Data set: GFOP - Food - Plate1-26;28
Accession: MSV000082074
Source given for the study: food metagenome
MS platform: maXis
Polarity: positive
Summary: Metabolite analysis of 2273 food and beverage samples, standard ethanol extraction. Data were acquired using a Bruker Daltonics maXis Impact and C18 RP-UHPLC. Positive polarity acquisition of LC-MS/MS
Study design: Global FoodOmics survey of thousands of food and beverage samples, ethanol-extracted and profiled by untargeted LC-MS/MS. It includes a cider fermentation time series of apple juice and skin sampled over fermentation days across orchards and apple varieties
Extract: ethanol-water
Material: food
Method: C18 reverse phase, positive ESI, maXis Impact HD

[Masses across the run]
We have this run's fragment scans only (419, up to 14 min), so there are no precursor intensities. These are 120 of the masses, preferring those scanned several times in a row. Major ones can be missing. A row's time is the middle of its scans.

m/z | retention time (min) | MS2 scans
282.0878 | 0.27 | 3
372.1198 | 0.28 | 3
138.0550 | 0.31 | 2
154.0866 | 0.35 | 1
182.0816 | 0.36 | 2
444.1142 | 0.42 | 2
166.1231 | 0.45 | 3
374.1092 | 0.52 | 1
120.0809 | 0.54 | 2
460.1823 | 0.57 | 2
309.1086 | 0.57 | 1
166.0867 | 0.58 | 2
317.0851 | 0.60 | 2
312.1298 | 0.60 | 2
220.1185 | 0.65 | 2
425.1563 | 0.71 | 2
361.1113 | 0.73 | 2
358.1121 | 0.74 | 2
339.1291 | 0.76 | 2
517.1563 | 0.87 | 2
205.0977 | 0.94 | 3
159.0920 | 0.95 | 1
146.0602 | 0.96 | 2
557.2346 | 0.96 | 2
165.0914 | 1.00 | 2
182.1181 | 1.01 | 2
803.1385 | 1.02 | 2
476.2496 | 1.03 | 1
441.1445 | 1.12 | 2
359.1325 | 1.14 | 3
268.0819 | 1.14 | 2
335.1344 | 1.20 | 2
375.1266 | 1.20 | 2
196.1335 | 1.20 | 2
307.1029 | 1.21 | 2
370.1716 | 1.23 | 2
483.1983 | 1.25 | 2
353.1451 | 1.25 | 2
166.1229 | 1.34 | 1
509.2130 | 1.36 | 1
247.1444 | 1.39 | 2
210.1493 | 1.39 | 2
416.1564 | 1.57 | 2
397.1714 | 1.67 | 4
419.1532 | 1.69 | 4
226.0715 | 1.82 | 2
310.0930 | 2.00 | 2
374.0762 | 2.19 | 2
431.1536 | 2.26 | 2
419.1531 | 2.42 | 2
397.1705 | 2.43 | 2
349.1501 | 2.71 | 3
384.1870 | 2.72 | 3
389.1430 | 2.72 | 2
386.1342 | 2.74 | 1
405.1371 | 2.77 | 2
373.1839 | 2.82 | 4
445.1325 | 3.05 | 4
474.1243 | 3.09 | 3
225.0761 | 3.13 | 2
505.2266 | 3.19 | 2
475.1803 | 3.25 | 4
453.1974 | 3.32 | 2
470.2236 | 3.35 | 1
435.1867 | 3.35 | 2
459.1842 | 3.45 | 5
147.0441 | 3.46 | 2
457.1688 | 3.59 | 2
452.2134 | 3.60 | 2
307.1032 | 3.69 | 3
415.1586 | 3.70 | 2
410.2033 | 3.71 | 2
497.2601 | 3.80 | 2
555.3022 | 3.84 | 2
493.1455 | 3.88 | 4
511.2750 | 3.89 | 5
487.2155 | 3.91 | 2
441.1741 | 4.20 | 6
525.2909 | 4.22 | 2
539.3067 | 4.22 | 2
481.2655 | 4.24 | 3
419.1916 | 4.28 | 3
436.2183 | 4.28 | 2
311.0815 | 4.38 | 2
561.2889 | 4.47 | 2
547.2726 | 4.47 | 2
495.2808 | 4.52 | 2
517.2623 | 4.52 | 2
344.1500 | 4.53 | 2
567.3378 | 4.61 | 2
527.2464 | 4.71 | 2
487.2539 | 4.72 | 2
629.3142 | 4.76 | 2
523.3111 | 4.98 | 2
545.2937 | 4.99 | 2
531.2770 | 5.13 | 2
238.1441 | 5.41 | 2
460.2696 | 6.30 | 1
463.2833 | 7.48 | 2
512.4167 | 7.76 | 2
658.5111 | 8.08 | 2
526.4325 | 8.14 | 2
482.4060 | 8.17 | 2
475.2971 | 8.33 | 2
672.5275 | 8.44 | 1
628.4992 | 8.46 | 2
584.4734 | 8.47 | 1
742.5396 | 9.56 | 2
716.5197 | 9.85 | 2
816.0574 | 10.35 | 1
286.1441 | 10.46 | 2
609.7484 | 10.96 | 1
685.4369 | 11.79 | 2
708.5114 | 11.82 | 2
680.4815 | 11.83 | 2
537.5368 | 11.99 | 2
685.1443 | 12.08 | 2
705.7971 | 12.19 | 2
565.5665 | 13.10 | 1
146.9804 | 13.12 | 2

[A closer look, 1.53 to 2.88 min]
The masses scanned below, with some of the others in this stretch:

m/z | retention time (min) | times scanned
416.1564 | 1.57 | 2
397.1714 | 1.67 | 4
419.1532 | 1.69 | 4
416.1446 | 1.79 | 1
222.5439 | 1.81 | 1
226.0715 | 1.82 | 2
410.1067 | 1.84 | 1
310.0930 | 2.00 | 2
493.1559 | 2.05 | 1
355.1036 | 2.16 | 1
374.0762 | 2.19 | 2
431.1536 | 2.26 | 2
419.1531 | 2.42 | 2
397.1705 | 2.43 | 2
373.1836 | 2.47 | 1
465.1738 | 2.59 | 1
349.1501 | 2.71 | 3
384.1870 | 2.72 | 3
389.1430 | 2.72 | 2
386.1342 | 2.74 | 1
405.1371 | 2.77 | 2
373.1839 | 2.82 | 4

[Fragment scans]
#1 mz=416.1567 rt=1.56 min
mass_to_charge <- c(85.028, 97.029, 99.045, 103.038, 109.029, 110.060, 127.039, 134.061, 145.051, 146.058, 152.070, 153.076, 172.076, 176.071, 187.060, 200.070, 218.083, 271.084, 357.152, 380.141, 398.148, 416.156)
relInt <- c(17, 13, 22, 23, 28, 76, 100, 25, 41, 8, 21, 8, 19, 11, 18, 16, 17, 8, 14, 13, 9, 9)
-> C18H26NO10+; most likely C18H25NO10 as [M+H]+. No structure assigned. Likely class: Saccharolipids.
Peak assignments: 85.028: C4H5O2+ | 97.029: C5H5O2+ | 99.045: C5H7O2+ | 103.038: C4H7O3+ | 109.029: C6H5O2+ | 110.060: C6H8NO+ | 127.039: C6H7O3+ | 145.051: C6H9O4+ | 152.070: C8H10NO2+ | 172.076: C11H10NO+ | 176.071: C10H10NO2+ | 187.060: C8H11O5+ | 416.156: C18H26NO10+ (precursor)
Ranked candidates for C18H25NO10 [M+H]+: CC(O)(CC(=O)O)CC(=O)OCC1OC(Oc2ccc(N)cc2)C(O)C(O)C1O (in silico) 10% | none of these 90%

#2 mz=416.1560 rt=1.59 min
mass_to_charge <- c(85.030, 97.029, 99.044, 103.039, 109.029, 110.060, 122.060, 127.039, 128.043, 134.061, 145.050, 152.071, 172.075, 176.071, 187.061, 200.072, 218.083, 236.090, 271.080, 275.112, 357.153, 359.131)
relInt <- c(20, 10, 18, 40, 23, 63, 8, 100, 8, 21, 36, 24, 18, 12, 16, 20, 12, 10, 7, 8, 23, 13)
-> C18H26NO10+; most likely C18H25NO10 as [M+H]+. No structure assigned. Likely class: Saccharolipids.
Peak assignments: 97.029: C5H5O2+ | 99.044: C5H7O2+ | 103.039: C4H7O3+ | 109.029: C6H5O2+ | 110.060: C6H8NO+ | 122.060: C7H8NO+ | 127.039: C6H7O3+ | 134.061: C8H8NO+ | 145.050: C6H9O4+ | 152.071: C8H10NO2+ | 172.075: C11H10NO+ | 176.071: C10H10NO2+ | 187.061: C8H11O5+ | 275.112: C12H19O7+
Ranked candidates for C18H25NO10 [M+H]+: CC(O)(CC(=O)O)CC(=O)OCC1OC(Oc2ccc(N)cc2)C(O)C(O)C1O (in silico) 10% | none of these 90%

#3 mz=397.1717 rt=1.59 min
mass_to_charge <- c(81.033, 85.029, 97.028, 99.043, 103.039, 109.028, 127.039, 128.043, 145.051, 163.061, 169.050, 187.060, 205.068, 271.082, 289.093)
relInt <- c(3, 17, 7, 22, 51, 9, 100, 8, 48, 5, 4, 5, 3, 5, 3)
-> C16H29O11+; most likely C16H28O11 as [M+H]+. No structure assigned. Likely class: Saccharolipids.
Peak assignments: 85.029: C4H5O2+ | 97.028: C5H5O2+ | 103.039: C4H7O3+ | 109.028: C6H5O2+ | 127.039: C6H7O3+ | 169.050: C8H9O4+ | 187.060: C8H11O5+

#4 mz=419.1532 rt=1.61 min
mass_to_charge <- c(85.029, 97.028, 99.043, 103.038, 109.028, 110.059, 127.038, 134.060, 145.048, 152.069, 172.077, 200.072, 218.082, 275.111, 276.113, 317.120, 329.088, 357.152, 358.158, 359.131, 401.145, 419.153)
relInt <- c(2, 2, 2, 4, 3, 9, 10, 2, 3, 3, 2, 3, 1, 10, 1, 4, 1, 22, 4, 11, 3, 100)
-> Appears at about the same time as scan 3, and the two masses fit one molecule, C16H28O11, as [M+H]+ there and [M+Na]+ here. So this ion is probably C16H28NaO11+.
Peak assignments: 85.029: C4H5O2+ | 97.028: C5H5O2+ | 103.038: C4H7O3+ | 109.028: C6H5O2+ | 127.038: C6H7O3+ | 145.048: C4H10NaO4+ | 317.120: C12H22NaO8+ | 357.152: C15H26NaO8+ | 359.131: C14H24NaO9+ | 419.153: C16H28NaO11+ (precursor)

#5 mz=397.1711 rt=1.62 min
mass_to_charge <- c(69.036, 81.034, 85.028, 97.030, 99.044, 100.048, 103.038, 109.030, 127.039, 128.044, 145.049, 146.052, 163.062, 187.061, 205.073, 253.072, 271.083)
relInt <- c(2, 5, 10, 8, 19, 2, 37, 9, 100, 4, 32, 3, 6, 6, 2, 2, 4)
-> C16H29O11+; most likely C16H28O11 as [M+H]+. No structure assigned. Likely class: Saccharolipids.
Peak assignments: 81.034: C5H5O+ | 85.028: C4H5O2+ | 99.044: C5H7O2+ | 103.038: C4H7O3+ | 127.039: C6H7O3+ | 145.049: C6H9O4+

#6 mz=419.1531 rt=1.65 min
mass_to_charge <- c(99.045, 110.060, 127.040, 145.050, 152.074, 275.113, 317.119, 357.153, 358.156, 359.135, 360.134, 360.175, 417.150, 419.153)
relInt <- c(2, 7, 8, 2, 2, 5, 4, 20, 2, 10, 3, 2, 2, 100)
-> Elutes with scan 3, and the two masses fit one molecule, C16H28O11, as [M+H]+ there and [M+Na]+ here. So this ion is probably C16H28NaO11+.
Peak assignments: 99.045: C5H7O2+ | 127.040: C6H7O3+ | 145.050: C6H9O4+ | 275.113: C12H19O7+ | 357.153: C15H26NaO8+
Ranked candidates for C16H28O11 [M+Na]+: CC(O)C(C)OC1OC(COC(=O)CC(C)(O)CC(=O)O)C(O)C(O)C1O (in silico) 10% | none of these 90%

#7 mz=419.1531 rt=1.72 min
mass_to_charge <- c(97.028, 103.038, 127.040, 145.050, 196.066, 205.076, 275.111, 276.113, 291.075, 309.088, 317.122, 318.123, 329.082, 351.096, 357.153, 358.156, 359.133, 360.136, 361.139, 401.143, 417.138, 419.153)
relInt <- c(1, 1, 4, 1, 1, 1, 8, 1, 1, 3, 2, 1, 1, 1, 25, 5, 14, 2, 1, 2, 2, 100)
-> Elutes with scan 3, and together they fit one molecule, C16H28O11, as [M+H]+ there and [M+Na]+ here. That would make the ion C16H28NaO11+.
Peak assignments: 127.040: C6H7O3+ | 145.050: C6H9O4+ | 275.111: C10H20NaO7+ | 317.122: C12H22NaO8+ | 357.153: C15H26NaO8+ | 359.133: C14H24NaO9+ | 401.143: C16H26NaO10+ | 419.153: C16H28NaO11+ (precursor)
Ranked candidates for C16H28O11 [M+Na]+: CC(O)C(C)OC1OC(COC(=O)CC(C)(O)CC(=O)O)C(O)C(O)C1O (in silico) 10% | none of these 90%

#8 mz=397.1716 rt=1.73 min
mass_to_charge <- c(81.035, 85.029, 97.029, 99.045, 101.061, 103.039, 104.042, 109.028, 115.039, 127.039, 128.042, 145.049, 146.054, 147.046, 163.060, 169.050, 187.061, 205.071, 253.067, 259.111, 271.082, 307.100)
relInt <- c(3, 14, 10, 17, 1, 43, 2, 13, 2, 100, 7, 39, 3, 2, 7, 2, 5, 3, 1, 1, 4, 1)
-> C16H29O11+; most likely C16H28O11 as [M+H]+. No structure assigned. Likely class: Saccharolipids.
Peak assignments: 85.029: C4H5O2+ | 97.029: C5H5O2+ | 99.045: C5H7O2+ | 103.039: C4H7O3+ | 109.028: C6H5O2+ | 127.039: C6H7O3+ | 145.049: C6H9O4+ | 163.060: C6H11O5+ | 187.061: C8H11O5+

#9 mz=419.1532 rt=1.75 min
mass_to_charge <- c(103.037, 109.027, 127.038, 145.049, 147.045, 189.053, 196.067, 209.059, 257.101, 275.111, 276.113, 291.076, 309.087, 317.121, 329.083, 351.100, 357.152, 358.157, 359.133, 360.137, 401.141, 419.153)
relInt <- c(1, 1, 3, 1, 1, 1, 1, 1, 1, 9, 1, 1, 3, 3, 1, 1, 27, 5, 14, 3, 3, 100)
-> Appears at about the same time as scan 3, and together they fit one molecule, C16H28O11, as [M+H]+ there and [M+Na]+ here. The ion is then C16H28NaO11+.
Peak assignments: 127.038: C6H7O3+ | 275.111: C10H20NaO7+ | 317.121: C12H22NaO8+ | 357.152: C15H26NaO8+ | 359.133: C14H24NaO9+ | 401.141: C16H26NaO10+ | 419.153: C16H28NaO11+ (precursor)
Ranked candidates for C16H28O11 [M+Na]+: CC(O)C(C)OC1OC(COC(=O)CC(C)(O)CC(=O)O)C(O)C(O)C1O (in silico) 10% | none of these 90%

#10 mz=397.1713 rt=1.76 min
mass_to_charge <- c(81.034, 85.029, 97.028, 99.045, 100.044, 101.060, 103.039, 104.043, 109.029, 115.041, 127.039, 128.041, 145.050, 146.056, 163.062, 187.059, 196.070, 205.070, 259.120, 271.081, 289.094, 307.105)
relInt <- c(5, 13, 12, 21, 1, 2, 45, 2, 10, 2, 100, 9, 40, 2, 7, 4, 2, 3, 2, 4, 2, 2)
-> C16H29O11+; most likely C16H28O11 as [M+H]+. No structure assigned. Likely class: Saccharolipids.
Peak assignments: 81.034: C5H5O+ | 85.029: C4H5O2+ | 97.028: C5H5O2+ | 99.045: C5H7O2+ | 103.039: C4H7O3+ | 109.029: C6H5O2+ | 127.039: C6H7O3+ | 145.050: C6H9O4+

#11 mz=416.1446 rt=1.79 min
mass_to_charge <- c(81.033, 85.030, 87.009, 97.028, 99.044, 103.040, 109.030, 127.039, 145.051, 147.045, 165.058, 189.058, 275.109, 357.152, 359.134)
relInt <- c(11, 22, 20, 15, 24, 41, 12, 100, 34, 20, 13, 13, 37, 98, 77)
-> By mass alone: 145.051 C7H5N4+, 127.039 C6H7O3+, 99.044 C5H7O2+, 97.028 C5H5O2+, 81.033 C5H5O+. No formula scored well. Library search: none.

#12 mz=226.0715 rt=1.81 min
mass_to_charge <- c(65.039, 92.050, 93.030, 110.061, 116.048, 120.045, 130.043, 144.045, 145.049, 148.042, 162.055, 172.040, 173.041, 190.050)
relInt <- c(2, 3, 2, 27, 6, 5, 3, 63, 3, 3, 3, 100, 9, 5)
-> C10H12NO5+; most likely C10H11NO5 as [M+H]+. No structure assigned.
Peak assignments: 110.061: C6H8NO+ | 120.045: C7H6NO+ | 144.045: C9H6NO+ | 172.040: C10H6NO2+ | 190.050: C10H8NO3+
Ranked candidates for C10H11NO5 [M+H]+: O=C(O)CC(O)C(=O)Nc1ccccc1O (in silico) 9% | 4-(2,3-dihydroxyphenyl)imino-3-hydroxybutanoic acid, O=C(O)CC(O)C=Nc1cccc(O)c1O 7% | 4-amino-4-deoxychorismic acid, C=C(OC1C=C(C(=O)O)C=CC1N)C(=O)O 6% | none of these 78%

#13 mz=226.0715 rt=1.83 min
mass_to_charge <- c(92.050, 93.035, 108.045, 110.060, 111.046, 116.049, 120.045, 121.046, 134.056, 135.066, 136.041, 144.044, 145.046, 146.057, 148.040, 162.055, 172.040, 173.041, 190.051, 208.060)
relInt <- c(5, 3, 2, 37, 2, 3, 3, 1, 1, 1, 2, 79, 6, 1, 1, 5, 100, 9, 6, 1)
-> The ion is C10H12NO5+.
Peak assignments: 92.050: C6H6N+ | 110.060: C6H8NO+ | 144.044: C9H6NO+ | 162.055: C9H8NO2+ | 172.040: C10H6NO2+ | 190.051: C10H8NO3+

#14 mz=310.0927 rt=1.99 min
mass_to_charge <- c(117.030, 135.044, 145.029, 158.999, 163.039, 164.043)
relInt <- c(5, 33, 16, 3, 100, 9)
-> The ion is C14H16NO7+.
Peak assignments: 135.044: C8H7O2+ | 145.029: C9H5O2+ | 163.039: C9H7O3+

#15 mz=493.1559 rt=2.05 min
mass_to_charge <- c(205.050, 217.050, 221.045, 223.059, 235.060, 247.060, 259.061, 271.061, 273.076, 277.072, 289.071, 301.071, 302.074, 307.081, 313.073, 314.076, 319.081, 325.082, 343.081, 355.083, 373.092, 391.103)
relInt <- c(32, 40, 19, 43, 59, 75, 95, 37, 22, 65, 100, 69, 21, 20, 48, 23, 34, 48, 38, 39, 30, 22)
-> C20H29O14+; most likely C20H28O14 as [M+H]+. No structure assigned.

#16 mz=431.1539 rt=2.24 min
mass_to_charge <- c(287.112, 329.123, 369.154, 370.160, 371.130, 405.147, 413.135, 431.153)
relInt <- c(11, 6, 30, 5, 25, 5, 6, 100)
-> C17H28NaO11+; most likely C17H28O11 as [M+Na]+. No structure assigned.

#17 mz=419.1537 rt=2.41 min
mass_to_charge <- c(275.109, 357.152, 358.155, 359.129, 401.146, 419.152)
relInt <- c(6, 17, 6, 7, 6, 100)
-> The ion is C16H28NaO11+. This ion alone may not settle the call.

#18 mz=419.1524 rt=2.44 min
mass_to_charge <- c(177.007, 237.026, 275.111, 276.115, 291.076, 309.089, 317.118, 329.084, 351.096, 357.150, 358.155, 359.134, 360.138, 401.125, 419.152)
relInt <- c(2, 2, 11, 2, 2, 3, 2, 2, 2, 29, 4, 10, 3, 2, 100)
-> The ion is C16H28NaO11+. This ion alone may not settle the call.

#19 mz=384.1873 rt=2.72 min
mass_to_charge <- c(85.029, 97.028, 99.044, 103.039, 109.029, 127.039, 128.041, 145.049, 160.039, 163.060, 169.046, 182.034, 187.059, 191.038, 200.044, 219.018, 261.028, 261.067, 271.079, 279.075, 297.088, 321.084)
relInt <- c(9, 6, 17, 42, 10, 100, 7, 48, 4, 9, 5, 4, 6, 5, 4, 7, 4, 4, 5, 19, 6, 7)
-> C15H30NO10+; most likely C15H26O10 as [M+NH4]+. No structure assigned. Likely class: Saccharolipids.
Peak assignments: 85.029: C4H5O2+ | 97.028: C5H5O2+ | 99.044: C5H7O2+ | 103.039: C4H7O3+ | 109.029: C6H5O2+ | 127.039: C6H7O3+ | 145.049: C6H9O4+ | 163.060: C6H11O5+ | 187.059: C8H11O5+
Ranked candidates for C15H26O10 [M+NH4]+: CC(C)OC1OC(COC(=O)CC(C)(O)CC(=O)O)C(O)C(O)C1O 17% | CC(C)OC1OC(CO)C(OC(=O)CC(C)(O)CC(=O)O)C(O)C1O 7% | none of these 76%

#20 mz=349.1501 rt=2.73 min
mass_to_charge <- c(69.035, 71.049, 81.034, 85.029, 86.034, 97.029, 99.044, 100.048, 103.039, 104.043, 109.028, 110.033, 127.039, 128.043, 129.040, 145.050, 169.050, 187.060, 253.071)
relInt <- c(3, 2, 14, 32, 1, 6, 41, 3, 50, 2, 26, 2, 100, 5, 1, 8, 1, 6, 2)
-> Elutes with scan 19, and the two masses fit one molecule, C15H26O10, as [M+NH4]+ there and [M+H-H2O]+ here. So this ion is probably C15H25O9+.
Peak assignments: 81.034: C5H5O+ | 85.029: C4H5O2+ | 97.029: C5H5O2+ | 99.044: C5H7O2+ | 103.039: C4H7O3+ | 109.028: C6H5O2+ | 127.039: C6H7O3+ | 145.050: C6H9O4+ | 187.060: C8H11O5+

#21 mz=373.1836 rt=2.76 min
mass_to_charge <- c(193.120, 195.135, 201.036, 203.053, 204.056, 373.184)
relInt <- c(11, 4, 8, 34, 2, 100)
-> C16H30NaO8+; most likely C16H30O8 as [M+Na]+. No structure assigned. Likely class: Fatty Acyls.
Peak assignments: 193.120: C10H18NaO2+ | 195.135: C10H20NaO2+ | 203.053: C6H12NaO6+ | 373.184: C16H30NaO8+ (precursor)

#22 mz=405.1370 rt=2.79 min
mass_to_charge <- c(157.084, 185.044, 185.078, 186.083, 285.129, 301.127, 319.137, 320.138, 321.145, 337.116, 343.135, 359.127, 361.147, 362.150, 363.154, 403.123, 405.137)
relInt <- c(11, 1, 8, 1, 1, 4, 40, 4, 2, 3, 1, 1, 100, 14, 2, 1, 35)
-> C15H26NaO11+; most likely C15H26O11 as [M+Na]+. No structure assigned.
Peak assignments: 157.084: C6H14NaO3+ | 301.127: C12H22NaO7+ | 319.137: C12H24NaO8+ | 361.147: C14H26NaO9+ | 405.137: C15H26NaO11+ (precursor)

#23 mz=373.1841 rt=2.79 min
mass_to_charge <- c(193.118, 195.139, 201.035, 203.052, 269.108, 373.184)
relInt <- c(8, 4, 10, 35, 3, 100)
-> C16H30NaO8+; most likely C16H30O8 as [M+Na]+. No structure assigned. Likely class: Fatty Acyls.
Peak assignments: 195.139: C12H19O2+ | 203.052: C6H12NaO6+ | 373.184: C16H30NaO8+ (precursor)

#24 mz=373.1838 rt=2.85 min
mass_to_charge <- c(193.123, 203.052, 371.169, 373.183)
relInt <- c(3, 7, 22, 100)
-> The ion is C16H30NaO8+. This scan alone may not settle the call.

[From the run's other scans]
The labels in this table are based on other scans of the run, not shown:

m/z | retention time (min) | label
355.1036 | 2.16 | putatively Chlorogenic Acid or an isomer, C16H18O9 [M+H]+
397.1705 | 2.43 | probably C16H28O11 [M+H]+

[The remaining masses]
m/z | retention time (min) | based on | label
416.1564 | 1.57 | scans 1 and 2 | probably C18H25NO10 [M+H]+
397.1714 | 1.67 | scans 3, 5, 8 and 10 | probably C16H28O11 [M+H]+
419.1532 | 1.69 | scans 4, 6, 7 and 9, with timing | probably [M+Na]+ of the molecule that gives 397.1714 (C16H28O11)
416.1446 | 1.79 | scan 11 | unassigned
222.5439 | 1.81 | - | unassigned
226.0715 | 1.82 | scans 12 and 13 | probably C10H11NO5 [M+H]+
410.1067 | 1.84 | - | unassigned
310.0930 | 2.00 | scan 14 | C14H16NO7+
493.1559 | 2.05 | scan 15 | probably C20H28O14 [M+H]+
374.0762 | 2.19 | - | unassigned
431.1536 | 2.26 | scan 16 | probably C17H28O11 [M+Na]+
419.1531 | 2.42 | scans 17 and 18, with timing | probably [M+Na]+ of the molecule that gives 397.1705 (C16H28O11)
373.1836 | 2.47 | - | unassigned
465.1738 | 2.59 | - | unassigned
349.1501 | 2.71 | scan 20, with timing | probably [M+H-H2O]+ of the molecule that gives 384.1870 (C15H26O10)
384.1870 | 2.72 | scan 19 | probably C15H26O10 [M+NH4]+
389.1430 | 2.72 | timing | probably [M+Na]+ of the molecule that gives 384.1870 (C15H26O10)
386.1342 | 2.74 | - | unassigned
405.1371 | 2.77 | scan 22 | probably C15H26O11 [M+Na]+
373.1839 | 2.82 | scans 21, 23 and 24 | probably C16H30O8 [M+Na]+

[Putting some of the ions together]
- At 1.67 min, 2 masses probably come from one molecule, C16H28O11: 397.1714 [M+H]+ and 419.1532 [M+Na]+.
- At 2.43 min, 2 masses probably come from one molecule, C16H28O11: 397.1705 [M+H]+ and 419.1531 [M+Na]+.
- At 2.72 min, 3 masses probably come from one molecule, C15H26O10: 384.1870 [M+NH4]+, 389.1430 [M+Na]+ and 349.1501 [M+H-H2O]+.